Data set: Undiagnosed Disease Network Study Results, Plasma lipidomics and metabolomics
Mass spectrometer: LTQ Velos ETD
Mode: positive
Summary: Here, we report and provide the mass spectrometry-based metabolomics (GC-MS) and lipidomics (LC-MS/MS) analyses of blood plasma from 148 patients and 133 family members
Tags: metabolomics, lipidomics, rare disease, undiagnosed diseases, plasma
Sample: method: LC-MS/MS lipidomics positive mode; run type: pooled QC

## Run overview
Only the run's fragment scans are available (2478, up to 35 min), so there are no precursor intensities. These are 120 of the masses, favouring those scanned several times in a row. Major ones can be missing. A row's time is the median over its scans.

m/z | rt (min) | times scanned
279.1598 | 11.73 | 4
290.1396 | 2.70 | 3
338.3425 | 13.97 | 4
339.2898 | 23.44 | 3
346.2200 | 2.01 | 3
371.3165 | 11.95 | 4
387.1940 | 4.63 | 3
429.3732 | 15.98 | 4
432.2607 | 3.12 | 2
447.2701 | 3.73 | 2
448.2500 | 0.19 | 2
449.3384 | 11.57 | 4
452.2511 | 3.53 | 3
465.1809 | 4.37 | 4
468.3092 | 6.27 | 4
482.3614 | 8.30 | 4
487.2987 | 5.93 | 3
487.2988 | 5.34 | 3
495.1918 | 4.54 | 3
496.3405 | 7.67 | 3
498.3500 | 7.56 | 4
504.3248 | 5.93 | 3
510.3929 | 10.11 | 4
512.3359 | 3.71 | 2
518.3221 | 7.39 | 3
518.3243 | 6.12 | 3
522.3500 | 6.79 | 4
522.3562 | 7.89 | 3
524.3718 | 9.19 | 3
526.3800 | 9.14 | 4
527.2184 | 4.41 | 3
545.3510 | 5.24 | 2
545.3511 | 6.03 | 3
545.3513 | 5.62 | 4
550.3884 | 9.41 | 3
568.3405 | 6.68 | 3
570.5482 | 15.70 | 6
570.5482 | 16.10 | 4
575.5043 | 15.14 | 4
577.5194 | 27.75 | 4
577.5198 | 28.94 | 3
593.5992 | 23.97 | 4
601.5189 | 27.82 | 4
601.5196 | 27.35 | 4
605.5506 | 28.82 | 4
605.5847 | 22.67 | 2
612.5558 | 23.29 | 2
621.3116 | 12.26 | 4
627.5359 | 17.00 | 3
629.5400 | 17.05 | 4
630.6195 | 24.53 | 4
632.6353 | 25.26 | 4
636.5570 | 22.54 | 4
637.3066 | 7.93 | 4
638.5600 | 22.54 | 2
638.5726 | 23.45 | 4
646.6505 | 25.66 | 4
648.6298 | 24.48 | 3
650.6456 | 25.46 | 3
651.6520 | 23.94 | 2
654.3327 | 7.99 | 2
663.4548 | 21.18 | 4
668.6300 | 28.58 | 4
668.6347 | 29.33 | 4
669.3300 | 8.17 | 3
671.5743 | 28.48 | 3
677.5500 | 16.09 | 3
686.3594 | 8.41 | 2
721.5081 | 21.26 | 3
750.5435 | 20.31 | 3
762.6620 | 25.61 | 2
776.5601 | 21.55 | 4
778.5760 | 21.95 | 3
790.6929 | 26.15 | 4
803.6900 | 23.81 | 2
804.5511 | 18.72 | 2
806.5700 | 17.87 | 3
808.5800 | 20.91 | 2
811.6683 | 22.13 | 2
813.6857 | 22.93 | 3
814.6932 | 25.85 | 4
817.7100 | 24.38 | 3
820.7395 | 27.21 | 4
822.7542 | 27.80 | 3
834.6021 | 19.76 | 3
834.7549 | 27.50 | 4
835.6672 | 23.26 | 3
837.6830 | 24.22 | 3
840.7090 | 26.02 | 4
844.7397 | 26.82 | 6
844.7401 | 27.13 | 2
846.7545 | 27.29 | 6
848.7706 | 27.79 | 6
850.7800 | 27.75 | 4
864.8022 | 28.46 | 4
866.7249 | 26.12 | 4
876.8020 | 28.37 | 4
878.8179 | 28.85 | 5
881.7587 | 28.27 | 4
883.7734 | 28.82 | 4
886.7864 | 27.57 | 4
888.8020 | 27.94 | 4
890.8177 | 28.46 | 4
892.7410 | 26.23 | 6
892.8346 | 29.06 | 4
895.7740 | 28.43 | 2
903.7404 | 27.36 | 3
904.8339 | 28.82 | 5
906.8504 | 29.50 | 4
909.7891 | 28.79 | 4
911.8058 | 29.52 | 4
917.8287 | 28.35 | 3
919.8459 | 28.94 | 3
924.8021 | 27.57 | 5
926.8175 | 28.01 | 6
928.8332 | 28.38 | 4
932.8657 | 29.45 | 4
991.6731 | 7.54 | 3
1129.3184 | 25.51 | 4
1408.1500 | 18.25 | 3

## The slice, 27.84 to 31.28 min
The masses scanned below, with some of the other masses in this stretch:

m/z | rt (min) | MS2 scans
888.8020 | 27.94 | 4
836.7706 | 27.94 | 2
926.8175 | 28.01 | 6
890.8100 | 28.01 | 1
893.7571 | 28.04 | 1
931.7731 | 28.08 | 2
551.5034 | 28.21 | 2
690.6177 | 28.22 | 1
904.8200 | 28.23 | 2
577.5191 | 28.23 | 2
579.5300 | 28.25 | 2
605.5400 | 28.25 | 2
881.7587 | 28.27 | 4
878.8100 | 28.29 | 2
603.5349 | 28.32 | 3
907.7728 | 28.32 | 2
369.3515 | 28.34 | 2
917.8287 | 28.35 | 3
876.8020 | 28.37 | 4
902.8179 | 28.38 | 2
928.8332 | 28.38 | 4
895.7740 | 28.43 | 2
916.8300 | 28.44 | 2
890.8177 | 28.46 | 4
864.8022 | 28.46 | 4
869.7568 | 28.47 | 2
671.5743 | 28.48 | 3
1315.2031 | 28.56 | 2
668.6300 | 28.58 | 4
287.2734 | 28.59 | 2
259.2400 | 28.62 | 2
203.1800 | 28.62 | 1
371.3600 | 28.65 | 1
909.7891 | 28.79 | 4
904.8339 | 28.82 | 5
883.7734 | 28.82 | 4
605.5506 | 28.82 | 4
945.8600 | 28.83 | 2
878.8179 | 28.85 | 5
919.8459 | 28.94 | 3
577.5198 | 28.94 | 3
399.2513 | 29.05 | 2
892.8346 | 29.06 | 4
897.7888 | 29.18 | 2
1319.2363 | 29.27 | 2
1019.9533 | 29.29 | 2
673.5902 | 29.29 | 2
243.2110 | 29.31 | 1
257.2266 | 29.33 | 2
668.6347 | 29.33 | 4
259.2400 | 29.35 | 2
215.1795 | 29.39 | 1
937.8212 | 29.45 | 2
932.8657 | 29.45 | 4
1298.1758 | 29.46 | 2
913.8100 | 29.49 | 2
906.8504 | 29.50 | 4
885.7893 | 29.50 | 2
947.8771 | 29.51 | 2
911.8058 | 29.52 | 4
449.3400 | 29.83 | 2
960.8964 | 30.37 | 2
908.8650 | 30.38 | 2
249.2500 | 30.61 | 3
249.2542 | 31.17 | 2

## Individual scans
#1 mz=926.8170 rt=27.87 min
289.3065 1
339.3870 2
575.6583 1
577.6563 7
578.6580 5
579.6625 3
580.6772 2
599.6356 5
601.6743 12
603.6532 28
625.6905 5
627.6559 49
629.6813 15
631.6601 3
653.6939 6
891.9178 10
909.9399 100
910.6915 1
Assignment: Composition C59H108NO6+; not identified further. A better scan would help confirm this.

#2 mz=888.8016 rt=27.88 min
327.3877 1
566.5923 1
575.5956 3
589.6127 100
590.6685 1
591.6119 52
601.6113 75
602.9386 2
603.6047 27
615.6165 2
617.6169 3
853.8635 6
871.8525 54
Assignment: Composition C56H106NO6+; not identified further. A better scan would help confirm this.

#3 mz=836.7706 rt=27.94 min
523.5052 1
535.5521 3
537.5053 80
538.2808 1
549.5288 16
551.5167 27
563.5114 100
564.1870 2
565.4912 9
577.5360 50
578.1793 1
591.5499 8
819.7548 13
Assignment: Tentative composition C52H102NO6+. A better scan would help confirm this.

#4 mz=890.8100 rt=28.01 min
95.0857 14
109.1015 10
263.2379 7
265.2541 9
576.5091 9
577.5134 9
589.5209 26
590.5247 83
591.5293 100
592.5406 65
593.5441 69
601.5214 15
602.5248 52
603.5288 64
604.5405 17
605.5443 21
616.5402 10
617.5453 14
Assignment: Tentative composition C56H106NO6+. What was isolated is the M+2 isotope of that ion.

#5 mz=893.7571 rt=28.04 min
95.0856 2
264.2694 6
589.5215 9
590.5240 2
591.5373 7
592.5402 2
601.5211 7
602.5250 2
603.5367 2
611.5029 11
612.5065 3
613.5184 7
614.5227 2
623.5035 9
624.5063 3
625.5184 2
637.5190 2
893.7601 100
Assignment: Likely formula C56H102O6 ([M+Na]+, ion C56H102NaO6+). Confidence 0.96. Likely class: Glycerolipids.
Peaks:
  893.7601 C56H102NaO6+ (precursor)
  637.5190 C40H70NaO4+
  623.5035 C39H68NaO4+
  601.5211 C39H69O4+
  591.5373 C38H71O4+
  589.5215 C38H69O4+
  95.0856 C7H11+

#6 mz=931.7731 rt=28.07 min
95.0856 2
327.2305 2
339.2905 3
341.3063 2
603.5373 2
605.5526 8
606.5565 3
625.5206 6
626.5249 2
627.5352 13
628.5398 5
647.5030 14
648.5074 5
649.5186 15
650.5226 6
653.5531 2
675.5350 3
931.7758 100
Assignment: Likely formula C59H104O6 ([M+Na]+, ion C59H104NaO6+). Confidence 0.97. Likely class: Glycerolipids.
Peaks:
  931.7758 C59H104NaO6+ (precursor)
  675.5350 C43H72NaO4+
  653.5531 C43H73O4+
  647.5030 C41H68NaO4+
  605.5526 C39H73O4+
  603.5373 C39H71O4+
  341.3063 C21H41O3+
  339.2905 C21H39O3+
  327.2305 C20H32NaO2+
  95.0856 C7H11+

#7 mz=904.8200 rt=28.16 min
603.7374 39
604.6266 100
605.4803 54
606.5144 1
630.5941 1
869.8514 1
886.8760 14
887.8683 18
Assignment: Tentative composition C57H108NO6+. What was isolated is the M+2 isotope of that ion.

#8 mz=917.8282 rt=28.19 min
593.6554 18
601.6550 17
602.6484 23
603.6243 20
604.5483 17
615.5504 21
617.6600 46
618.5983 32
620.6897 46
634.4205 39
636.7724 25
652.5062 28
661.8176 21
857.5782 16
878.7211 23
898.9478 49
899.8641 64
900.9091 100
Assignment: Tentative composition C57H109N2O6+. This ion alone may not settle the call.

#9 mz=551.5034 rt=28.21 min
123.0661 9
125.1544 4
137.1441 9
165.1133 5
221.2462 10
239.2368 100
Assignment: Composition C35H67O4+; not identified further. Confidence 0.99.
Peaks:
  239.2368 C16H31O+
  165.1133 C7H17O4+
  123.0661 C4H11O4+

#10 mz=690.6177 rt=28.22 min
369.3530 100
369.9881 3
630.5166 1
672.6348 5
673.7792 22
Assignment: CE 20:4, C47H76O2, [M+NH4]+; cholesteryl ester by its class-specific fragments.
Peaks:
  369.3530 C27H45+

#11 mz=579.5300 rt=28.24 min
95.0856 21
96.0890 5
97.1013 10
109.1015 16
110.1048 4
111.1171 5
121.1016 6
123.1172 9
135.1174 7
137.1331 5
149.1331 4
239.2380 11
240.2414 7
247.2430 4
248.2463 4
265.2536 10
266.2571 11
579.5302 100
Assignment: By mass alone: 149.1331 C11H17+, 137.1331 C10H17+, 135.1174 C10H15+, 123.1172 C9H15+, 121.1016 C9H13+, 111.1171 C8H15+, 109.1015 C8H13+, 97.1013 C7H13+, 95.0856 C7H11+. No formula scored well. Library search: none.

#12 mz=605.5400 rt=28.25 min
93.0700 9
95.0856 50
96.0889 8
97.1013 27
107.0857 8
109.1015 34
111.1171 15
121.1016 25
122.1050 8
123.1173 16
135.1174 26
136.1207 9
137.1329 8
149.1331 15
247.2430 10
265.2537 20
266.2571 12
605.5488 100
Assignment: By mass alone: 149.1331 C11H17+, 137.1329 C10H17+, 135.1174 C10H15+, 123.1173 C9H15+, 121.1016 C9H13+, 111.1171 C8H15+, 109.1015 C8H13+, 107.0857 C8H11+, 97.1013 C7H13+, 95.0856 C7H11+, 93.0700 C7H9+. Ranked ion formulas (unconfirmed): C41H69N2O+, score 0.14. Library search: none.

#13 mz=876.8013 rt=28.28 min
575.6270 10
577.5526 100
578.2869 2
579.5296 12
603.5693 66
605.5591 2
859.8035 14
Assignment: Composition C55H106NO6+; not identified further. A better scan would help confirm this.

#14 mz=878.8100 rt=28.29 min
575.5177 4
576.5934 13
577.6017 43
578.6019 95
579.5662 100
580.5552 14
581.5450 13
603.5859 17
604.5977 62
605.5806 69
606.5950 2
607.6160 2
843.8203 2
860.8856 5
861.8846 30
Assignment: Tentative composition C55H106NO6+. What was isolated is the M+2 isotope of that ion.

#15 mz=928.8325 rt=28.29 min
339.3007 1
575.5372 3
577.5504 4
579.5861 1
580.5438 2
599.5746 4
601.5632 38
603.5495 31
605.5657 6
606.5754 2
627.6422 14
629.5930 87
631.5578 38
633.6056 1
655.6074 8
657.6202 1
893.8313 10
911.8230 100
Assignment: Tentative composition C59H110NO6+.

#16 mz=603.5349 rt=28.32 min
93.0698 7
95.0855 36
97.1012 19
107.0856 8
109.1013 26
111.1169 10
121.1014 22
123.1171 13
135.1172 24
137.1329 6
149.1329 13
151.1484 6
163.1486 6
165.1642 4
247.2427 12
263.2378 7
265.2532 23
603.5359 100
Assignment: Composition C39H71O4+; not identified further. Confidence 1.00. Likely class: Glycerolipids.
Peaks:
  603.5359 C39H71O4+ (precursor)
  265.2532 C18H33O+
  263.2378 C18H31O+
  247.2427 C18H31+
  165.1642 C12H21+
  163.1486 C12H19+
  151.1484 C11H19+
  149.1329 C11H17+
  137.1329 C10H17+
  135.1172 C10H15+
  123.1171 C9H15+
  121.1014 C9H13+
  111.1169 C8H15+
  109.1013 C8H13+
  107.0856 C8H11+
  97.1012 C7H13+
  95.0855 C7H11+
  93.0698 C7H9+

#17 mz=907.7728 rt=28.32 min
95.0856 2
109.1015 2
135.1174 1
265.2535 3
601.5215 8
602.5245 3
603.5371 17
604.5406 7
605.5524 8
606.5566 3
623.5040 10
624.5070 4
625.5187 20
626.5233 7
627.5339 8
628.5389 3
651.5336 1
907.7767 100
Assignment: Likely formula C57H104O6 ([M+Na]+, ion C57H104NaO6+). Confidence 0.98. Likely class: Glycerolipids.
Peaks:
  907.7767 C57H104NaO6+ (precursor)
  651.5336 C41H72NaO4+
  623.5040 C39H68NaO4+
  605.5524 C39H73O4+
  603.5371 C39H71O4+
  601.5215 C39H69O4+
  265.2535 C18H33O+
  135.1174 C10H15+
  109.1015 C8H13+
  95.0856 C7H11+

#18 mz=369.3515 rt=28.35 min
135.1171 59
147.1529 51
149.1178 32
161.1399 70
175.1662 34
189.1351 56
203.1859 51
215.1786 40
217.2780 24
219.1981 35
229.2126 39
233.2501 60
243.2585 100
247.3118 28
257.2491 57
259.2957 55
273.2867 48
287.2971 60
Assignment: Tentative composition C27H45+. A better scan would help confirm this. Much of the strong signal is not assigned to this ion.

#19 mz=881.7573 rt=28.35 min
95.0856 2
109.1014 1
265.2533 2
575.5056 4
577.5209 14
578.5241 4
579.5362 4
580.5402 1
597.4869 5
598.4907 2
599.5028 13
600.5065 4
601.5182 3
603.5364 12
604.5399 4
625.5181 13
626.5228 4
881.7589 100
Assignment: Likely formula C55H102O6 ([M+Na]+, ion C55H102NaO6+). Confidence 0.96. Likely class: Glycerolipids.
Peaks:
  881.7589 C55H102NaO6+ (precursor)
  625.5181 C39H70NaO4+
  597.4869 C37H66NaO4+
  577.5209 C37H69O4+
  575.5056 C37H67O4+
  265.2533 C18H33O+
  109.1014 C8H13+
  95.0856 C7H11+

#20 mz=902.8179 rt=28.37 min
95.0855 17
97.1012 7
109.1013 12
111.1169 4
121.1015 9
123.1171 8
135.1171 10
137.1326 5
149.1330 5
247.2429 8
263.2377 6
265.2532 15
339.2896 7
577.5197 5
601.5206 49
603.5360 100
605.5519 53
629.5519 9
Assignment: Appears at about the same time as scan 17, and together they fit one molecule, C57H104O6, as [M+Na]+ there and [M+NH4]+ here. Lipid: TG 54:3 (C57H104O6, [M+NH4]+). Only the total of carbons and double bonds is known.
Peaks:
  629.5519 C41H73O4+
  605.5519 C39H73O4+
  603.5360 C39H71O4+
  601.5206 C39H69O4+
  577.5197 C37H69O4+
  339.2896 C21H39O3+
  265.2532 C18H33O+
  263.2377 C18H31O+
  247.2429 C18H31+
  149.1330 C11H17+
  137.1326 C10H17+
  135.1171 C10H15+
  123.1171 C9H15+
  121.1015 C9H13+
  111.1169 C8H15+
  109.1013 C8H13+
  97.1012 C7H13+
  95.0855 C7H11+

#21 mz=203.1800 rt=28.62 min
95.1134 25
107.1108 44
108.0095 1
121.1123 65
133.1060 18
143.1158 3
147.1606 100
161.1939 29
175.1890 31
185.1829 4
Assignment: Tentative composition C15H23+. A better scan would help confirm this. Much of the strong signal is not assigned to this ion.

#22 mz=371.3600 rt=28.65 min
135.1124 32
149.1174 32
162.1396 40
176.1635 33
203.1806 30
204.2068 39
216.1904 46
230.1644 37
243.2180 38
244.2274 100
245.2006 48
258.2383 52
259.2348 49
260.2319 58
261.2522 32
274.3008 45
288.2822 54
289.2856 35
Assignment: By mass alone: 149.1174 C7H17O3+, 135.1124 C5H15N2O2+. No formula scored well. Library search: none.

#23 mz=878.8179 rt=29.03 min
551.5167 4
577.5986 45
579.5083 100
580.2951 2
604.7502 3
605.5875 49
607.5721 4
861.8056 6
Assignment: Tentative composition C55H108NO6+. Much of the strong signal is not assigned to this ion.

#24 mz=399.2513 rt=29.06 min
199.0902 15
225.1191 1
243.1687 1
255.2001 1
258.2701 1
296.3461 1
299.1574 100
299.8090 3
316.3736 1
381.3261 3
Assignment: Tentative composition C18H40O7P+. Much of the strong signal is not assigned to this ion.

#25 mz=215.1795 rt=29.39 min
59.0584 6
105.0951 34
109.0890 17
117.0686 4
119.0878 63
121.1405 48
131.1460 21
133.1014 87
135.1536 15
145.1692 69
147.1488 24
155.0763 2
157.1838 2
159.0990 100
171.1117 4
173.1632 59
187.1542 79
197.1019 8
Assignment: By mass alone: 133.1014 C10H13+. No formula scored well. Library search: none.

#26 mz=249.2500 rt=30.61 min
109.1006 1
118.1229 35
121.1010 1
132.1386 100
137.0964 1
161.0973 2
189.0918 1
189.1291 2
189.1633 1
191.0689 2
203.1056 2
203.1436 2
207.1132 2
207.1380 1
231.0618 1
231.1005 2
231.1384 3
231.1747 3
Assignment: No formula scored well. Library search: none.

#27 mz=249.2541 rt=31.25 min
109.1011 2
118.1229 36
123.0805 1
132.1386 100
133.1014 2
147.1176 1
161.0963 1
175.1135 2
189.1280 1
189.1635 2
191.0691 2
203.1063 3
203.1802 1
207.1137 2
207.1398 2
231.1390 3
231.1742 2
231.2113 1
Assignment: By mass alone: 132.1386 C7H18NO+, 118.1229 C6H16NO+. No formula scored well. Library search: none.

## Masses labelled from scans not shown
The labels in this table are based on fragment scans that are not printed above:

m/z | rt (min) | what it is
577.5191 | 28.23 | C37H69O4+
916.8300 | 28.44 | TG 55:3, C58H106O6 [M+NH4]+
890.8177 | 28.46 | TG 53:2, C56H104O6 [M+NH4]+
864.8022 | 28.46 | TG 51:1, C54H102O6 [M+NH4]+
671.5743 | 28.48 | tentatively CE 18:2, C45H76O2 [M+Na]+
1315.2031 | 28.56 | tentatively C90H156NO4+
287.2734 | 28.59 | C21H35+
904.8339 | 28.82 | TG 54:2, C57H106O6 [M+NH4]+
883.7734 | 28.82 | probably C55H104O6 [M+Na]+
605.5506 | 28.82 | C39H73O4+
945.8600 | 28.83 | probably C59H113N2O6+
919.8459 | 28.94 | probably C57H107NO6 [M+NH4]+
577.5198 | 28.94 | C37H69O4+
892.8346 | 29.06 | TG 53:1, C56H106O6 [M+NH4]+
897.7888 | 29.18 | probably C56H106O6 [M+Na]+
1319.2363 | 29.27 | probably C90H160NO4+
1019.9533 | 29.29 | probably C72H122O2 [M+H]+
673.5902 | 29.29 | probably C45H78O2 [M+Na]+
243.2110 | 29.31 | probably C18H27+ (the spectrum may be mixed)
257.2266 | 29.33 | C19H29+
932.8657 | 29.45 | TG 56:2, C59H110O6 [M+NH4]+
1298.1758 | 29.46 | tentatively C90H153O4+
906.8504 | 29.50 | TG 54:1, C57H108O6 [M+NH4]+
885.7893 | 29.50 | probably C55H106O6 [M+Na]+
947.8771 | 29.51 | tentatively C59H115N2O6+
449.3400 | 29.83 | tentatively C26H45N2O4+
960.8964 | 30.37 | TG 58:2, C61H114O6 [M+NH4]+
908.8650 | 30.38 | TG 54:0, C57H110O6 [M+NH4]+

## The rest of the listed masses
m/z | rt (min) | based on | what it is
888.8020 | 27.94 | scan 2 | probably C56H106NO6+
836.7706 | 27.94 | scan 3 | tentatively C52H102NO6+
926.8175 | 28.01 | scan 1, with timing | probably [M+NH4]+ of the molecule that gives 931.7731 (C59H104O6)
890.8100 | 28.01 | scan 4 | perhaps an isotope peak of C56H106NO6+
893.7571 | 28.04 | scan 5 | probably C56H102O6 [M+Na]+
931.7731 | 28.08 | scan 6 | probably C59H104O6 [M+Na]+
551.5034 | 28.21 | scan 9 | C35H67O4+
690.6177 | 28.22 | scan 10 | CE 20:4, C47H76O2 [M+NH4]+
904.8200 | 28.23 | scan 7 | perhaps an isotope peak of C57H108NO6+
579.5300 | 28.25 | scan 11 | unassigned
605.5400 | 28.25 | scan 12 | unassigned
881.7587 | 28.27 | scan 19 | probably C55H102O6 [M+Na]+
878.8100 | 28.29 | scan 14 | perhaps an isotope peak of C55H106NO6+
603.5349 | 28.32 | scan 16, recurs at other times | C39H71O4+ (perhaps background, or a peak's tail)
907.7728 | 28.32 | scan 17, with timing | probably [M+Na]+ of the molecule that gives 902.8179 (TG 54:3)
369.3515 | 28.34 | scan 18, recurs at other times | tentatively C27H45+ (the spectrum may be mixed) (perhaps background, or a peak's tail)
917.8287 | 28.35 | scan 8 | tentatively C57H109N2O6+
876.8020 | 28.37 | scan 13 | probably C55H106NO6+
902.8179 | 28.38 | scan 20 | TG 54:3, C57H104O6 [M+NH4]+
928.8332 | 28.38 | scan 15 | tentatively C59H110NO6+
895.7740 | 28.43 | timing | probably [M+Na]+ of the molecule that gives 890.8177 (TG 53:2)
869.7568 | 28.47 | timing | probably [M+Na]+ of the molecule that gives 864.8022 (TG 51:1)
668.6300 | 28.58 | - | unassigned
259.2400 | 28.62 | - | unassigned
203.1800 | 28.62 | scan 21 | tentatively C15H23+ (the spectrum may be mixed)
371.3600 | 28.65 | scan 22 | unassigned
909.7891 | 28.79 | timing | probably [M+Na]+ of the molecule that gives 904.8339 (TG 54:2)
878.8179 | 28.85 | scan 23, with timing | probably [M+NH4]+ of the molecule that gives 883.7734 (C55H104O6)
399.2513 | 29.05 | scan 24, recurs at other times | tentatively C18H40O7P+ (the spectrum may be mixed) (perhaps background, or a peak's tail)
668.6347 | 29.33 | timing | probably [M+NH4]+ of the molecule that gives 673.5902 (C45H78O2)
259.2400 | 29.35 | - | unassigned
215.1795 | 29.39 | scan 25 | unassigned
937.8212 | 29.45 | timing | probably [M+Na]+ of the molecule that gives 932.8657 (TG 56:2)
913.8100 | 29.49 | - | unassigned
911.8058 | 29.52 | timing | probably [M+Na]+ of the molecule that gives 906.8504 (TG 54:1)
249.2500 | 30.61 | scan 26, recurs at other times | unassigned (perhaps background, or a peak's tail)
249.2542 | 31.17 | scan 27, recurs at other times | unassigned (perhaps background, or a peak's tail)

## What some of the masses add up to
- At 28.08 min, 2 masses probably come from one molecule, C59H104O6: 931.7731 [M+Na]+ and 926.8175 [M+NH4]+.
- At 28.38 min, 2 masses probably come from one molecule, TG 54:3 (C57H104O6): 902.8179 [M+NH4]+ and 907.7728 [M+Na]+.
- At 28.46 min, 2 masses probably come from one molecule, TG 53:2 (C56H104O6): 890.8177 [M+NH4]+ and 895.7740 [M+Na]+.
- At 28.46 min, 2 masses probably come from one molecule, TG 51:1 (C54H102O6): 864.8022 [M+NH4]+ and 869.7568 [M+Na]+.
- At 28.82 min, 2 masses probably come from one molecule, TG 54:2 (C57H106O6): 904.8339 [M+NH4]+ and 909.7891 [M+Na]+.
- At 28.82 min, 2 masses probably come from one molecule, C55H104O6: 883.7734 [M+Na]+ and 878.8179 [M+NH4]+.
- At 29.29 min, 2 masses probably come from one molecule, C45H78O2: 673.5902 [M+Na]+ and 668.6347 [M+NH4]+.
- At 29.45 min, 2 masses probably come from one molecule, TG 56:2 (C59H110O6): 932.8657 [M+NH4]+ and 937.8212 [M+Na]+.
- At 29.50 min, 2 masses probably come from one molecule, TG 54:1 (C57H108O6): 906.8504 [M+NH4]+ and 911.8058 [M+Na]+.